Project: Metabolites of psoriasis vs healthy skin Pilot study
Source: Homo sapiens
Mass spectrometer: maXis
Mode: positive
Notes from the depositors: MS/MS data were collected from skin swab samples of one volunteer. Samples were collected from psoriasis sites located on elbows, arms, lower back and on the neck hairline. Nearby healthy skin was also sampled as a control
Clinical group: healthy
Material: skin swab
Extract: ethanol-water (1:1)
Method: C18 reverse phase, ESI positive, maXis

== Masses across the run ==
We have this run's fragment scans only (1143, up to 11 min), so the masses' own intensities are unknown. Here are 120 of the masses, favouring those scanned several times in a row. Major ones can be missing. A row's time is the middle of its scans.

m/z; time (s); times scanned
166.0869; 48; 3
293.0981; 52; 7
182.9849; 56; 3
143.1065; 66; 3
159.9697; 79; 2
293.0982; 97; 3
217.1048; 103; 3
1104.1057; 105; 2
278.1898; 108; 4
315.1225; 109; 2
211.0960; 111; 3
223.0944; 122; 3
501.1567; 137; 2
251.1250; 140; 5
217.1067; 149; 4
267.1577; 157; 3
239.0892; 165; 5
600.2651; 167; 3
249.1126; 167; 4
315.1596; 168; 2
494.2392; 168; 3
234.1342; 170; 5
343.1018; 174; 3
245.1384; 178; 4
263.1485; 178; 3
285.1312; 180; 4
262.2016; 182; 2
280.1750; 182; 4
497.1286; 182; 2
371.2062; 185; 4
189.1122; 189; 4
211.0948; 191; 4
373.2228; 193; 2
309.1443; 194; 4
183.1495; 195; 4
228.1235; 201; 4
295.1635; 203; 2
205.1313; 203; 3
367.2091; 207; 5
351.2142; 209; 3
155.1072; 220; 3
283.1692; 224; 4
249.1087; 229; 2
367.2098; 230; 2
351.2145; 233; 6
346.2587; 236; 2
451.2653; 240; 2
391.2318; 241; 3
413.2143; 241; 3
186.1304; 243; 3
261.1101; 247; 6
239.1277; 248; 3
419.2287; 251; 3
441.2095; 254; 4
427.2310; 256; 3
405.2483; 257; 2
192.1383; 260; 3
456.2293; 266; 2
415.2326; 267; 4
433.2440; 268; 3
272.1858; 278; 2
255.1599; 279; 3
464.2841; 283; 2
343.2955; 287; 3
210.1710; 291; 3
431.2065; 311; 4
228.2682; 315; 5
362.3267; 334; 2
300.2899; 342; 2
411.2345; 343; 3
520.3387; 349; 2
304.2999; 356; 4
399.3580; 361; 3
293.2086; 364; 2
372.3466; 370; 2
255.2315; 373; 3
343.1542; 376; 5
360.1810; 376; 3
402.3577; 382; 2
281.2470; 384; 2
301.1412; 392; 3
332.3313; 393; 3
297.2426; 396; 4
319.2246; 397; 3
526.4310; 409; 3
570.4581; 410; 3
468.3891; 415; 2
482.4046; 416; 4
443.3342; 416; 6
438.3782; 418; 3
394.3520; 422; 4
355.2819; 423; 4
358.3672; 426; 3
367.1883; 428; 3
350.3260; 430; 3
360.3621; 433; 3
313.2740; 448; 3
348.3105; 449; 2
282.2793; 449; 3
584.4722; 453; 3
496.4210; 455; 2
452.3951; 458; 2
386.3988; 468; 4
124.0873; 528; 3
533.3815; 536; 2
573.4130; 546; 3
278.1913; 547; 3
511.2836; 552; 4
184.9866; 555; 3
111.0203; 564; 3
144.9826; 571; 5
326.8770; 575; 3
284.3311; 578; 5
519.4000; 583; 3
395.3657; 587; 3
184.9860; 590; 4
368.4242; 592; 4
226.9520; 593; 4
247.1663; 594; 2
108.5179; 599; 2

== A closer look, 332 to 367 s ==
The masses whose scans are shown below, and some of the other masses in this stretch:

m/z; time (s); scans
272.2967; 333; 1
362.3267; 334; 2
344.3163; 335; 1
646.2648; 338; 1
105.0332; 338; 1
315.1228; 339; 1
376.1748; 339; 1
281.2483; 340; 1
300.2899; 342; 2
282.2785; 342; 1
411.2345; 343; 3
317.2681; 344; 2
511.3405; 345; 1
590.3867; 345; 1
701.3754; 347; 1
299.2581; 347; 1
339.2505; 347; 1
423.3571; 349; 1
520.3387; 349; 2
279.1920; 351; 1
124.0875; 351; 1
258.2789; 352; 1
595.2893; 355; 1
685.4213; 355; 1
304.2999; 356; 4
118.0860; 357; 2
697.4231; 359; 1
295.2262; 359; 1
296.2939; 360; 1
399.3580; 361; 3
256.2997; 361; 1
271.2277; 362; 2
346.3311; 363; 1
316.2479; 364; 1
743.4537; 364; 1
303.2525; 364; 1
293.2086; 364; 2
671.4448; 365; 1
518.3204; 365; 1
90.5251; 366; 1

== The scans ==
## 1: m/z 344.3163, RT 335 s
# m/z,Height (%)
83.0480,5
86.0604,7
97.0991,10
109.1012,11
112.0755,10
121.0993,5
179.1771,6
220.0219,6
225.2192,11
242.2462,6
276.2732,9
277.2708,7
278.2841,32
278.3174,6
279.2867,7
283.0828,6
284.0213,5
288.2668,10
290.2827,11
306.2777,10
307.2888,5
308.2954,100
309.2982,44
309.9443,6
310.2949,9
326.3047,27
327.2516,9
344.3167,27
Likely formula C20H41NO3 ([M+H]+, ion C20H42NO3+).
Peak assignments: 86.0604 C4H8NO+; 109.1012 C8H13+; 112.0755 C6H10NO+; 278.2841 C19H36N+; 308.2954 C20H38NO+ (2 H2O lost); 326.3047 C20H40NO2+ (H2O lost); 344.3167 C20H42NO3+ (precursor)

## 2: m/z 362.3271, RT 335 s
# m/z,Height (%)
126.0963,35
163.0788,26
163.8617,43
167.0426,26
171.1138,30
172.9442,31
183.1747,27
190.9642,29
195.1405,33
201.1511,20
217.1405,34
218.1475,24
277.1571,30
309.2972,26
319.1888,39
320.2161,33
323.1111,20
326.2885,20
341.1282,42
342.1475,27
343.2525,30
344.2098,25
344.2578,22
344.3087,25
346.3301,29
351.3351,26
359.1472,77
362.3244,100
Tentative composition C20H44NO4+. Much of the strong signal is not assigned to this ion.

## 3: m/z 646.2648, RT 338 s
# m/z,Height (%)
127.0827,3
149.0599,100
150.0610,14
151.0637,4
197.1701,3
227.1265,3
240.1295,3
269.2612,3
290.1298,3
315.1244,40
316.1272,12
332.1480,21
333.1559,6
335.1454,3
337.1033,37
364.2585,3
Tentative composition C36H40NO10+. This ion alone may not settle the call.
Peak assignments: 149.0599 C9H9O2+; 315.1244 C21H17NO2+•; 332.1480 C18H22NO5+

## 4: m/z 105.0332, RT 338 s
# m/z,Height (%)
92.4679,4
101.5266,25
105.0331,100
Tentative composition C7H5O+. Possibly formed in the source.

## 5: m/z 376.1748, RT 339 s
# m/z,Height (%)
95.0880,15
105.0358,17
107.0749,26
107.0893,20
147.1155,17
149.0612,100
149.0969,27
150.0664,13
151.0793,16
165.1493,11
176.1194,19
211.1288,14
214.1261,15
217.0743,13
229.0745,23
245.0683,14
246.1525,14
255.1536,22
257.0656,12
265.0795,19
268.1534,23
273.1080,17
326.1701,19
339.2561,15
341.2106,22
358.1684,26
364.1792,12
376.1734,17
Ion formula C20H26NO6+; adduct and structure open. A better scan would help confirm this. Much of the strong signal is not assigned to this ion.

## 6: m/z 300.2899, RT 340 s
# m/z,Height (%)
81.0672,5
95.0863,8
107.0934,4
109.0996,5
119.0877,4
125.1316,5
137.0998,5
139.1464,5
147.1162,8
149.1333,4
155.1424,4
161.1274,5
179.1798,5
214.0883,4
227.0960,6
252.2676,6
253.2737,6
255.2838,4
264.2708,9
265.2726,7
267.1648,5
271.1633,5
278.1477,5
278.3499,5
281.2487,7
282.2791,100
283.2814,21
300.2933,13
Ion formula C18H38NO2+; adduct and structure open.
Peak assignments: 95.0863 C7H11+; 125.1316 C9H17+; 147.1162 C11H15+; 149.1333 C11H17+; 155.1424 C10H19O+; 252.2676 C17H34N+ (CH4O2 lost); 282.2791 C18H36NO+ (H2O lost)

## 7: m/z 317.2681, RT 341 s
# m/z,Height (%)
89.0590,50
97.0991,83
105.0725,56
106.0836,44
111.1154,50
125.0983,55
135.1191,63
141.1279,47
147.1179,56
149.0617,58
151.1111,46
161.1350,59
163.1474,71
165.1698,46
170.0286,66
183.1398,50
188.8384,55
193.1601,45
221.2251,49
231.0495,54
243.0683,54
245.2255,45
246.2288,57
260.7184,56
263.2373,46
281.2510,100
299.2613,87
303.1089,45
Tentative composition C18H37O4+. A better scan would help confirm this.

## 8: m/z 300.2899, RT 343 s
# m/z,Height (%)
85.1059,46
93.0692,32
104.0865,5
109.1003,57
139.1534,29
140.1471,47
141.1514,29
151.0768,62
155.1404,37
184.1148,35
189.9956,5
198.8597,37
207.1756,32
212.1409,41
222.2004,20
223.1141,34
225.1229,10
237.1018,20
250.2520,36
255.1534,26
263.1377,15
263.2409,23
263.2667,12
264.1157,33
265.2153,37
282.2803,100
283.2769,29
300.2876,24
Ion formula C18H38NO2+; adduct and structure open.

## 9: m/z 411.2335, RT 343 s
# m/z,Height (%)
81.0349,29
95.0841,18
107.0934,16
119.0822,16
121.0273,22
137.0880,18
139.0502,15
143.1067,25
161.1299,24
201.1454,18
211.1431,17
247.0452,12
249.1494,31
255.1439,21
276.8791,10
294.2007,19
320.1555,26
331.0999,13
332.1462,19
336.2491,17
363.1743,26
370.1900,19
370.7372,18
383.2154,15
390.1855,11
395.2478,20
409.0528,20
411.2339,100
Small ions: 143.1067 C8H15O2+, 139.0502 C6H7N2O2+. No formula scored well. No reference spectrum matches.

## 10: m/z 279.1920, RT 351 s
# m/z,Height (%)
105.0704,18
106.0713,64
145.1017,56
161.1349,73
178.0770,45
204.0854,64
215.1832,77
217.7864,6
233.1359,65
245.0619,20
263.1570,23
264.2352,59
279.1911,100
No formula scored well. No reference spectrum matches.

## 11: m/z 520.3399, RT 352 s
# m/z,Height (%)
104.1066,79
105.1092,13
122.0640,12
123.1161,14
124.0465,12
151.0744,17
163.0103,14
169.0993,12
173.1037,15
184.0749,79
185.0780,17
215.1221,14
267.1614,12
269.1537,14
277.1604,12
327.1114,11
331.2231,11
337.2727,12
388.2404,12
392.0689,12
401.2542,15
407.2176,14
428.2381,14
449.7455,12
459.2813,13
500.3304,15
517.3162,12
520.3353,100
Small ions: 123.1161 C9H15+, 104.1066 C5H14NO+. No formula scored well. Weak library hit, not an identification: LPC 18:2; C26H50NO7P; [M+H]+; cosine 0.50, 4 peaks.

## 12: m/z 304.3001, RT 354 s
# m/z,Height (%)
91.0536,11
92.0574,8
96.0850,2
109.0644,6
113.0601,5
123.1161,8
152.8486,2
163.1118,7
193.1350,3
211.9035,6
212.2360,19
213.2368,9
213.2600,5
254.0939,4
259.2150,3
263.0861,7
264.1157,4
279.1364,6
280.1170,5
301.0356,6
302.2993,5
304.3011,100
Ion formula C21H38N+; adduct and structure open.

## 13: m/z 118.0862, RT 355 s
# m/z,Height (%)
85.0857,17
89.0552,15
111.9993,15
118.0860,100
Tentative composition C5H12NO2+.

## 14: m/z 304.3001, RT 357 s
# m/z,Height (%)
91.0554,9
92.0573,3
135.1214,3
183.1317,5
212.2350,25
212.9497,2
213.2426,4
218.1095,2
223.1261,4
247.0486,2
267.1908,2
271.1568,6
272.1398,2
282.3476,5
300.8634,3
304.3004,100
Ion formula C21H38N+; adduct and structure open. A better scan would help confirm this.

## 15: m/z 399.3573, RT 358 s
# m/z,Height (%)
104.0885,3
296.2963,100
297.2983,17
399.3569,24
Tentative composition C23H47N2O3+. A better scan would help confirm this.

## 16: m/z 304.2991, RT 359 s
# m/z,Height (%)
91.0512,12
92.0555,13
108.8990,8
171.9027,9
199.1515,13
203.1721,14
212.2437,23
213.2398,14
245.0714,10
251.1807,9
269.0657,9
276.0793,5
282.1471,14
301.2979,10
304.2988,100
Tentative composition C21H38N+. A better scan would help confirm this. Much of the strong signal is not assigned to this ion.

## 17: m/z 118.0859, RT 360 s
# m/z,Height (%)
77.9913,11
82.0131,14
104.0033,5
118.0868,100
Tentative composition C5H12NO2+. A better scan would help confirm this.

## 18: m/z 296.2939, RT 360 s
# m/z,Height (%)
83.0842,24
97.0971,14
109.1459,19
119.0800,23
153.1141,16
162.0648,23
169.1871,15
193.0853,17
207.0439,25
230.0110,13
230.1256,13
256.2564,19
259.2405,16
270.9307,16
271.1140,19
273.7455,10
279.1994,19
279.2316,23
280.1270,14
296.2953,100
Tentative composition C19H38NO+. A better scan would help confirm this. Much of the strong signal is not assigned to this ion.

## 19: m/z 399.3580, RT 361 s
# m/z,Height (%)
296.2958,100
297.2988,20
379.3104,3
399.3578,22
Tentative composition C23H47N2O3+. A better scan would help confirm this.
Peak assignments: 296.2958 C19H38NO+; 399.3578 C23H47N2O3+ (precursor)
Chance of each structure for C23H46N2O3 [M+H]+: pendecamaine, CCCCCCCCCCCCCCCC(=O)NCCC[N+](C)(C)CC(=O)[O-] 31%; other 69%

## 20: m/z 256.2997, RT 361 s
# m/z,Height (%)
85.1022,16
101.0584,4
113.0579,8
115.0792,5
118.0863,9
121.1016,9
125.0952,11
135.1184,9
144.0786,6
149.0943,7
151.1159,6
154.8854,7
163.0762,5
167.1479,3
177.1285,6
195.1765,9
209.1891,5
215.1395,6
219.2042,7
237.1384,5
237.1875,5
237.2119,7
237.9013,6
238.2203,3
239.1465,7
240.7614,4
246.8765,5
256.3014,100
No formula scored well. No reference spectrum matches.

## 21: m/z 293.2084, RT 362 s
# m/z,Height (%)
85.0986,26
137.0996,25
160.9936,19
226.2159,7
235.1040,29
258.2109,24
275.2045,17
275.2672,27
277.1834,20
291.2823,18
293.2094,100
Tentative composition C16H30NaO3+. This ion alone may not settle the call. Much of the strong signal is not assigned to this ion.

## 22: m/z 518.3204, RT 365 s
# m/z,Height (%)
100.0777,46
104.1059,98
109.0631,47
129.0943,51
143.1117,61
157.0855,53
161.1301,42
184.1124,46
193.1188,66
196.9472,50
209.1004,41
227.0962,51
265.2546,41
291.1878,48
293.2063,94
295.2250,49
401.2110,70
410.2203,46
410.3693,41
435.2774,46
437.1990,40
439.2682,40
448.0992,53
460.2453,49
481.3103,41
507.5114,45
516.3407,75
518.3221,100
Tentative composition C24H50NNaO7P+. This ion alone may not settle the call.

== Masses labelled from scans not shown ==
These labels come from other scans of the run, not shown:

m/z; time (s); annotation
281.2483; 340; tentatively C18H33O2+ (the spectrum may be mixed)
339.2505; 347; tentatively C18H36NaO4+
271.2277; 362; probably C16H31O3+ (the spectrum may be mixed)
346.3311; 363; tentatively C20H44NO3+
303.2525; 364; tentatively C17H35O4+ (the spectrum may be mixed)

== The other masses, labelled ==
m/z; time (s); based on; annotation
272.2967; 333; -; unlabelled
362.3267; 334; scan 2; tentatively C20H44NO4+ (the spectrum may be mixed)
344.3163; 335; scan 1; probably C20H41NO3 [M+H]+
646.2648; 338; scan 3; tentatively C36H40NO10+
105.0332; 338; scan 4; tentatively C7H5O+
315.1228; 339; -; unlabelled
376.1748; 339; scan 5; probably C20H26NO6+ (the spectrum may be mixed)
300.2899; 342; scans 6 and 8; C18H38NO2+
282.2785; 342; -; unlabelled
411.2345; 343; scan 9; unlabelled
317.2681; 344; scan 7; tentatively C18H37O4+
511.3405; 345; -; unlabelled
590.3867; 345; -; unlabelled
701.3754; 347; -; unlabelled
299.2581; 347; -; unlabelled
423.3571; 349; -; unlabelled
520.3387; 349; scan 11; unlabelled
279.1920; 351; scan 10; unlabelled
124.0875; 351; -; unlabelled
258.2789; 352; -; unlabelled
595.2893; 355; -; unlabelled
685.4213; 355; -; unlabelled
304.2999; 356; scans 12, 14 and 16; probably C21H38N+
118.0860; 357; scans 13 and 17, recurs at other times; tentatively C5H12NO2+ (perhaps background, or a peak's tail)
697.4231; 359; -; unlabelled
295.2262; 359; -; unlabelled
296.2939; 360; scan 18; tentatively C19H38NO+ (the spectrum may be mixed)
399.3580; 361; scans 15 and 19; tentatively C23H47N2O3+
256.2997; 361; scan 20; unlabelled
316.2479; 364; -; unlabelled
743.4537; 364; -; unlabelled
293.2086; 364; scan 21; tentatively C16H30NaO3+ (the spectrum may be mixed)
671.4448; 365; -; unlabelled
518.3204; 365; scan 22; tentatively C24H50NNaO7P+
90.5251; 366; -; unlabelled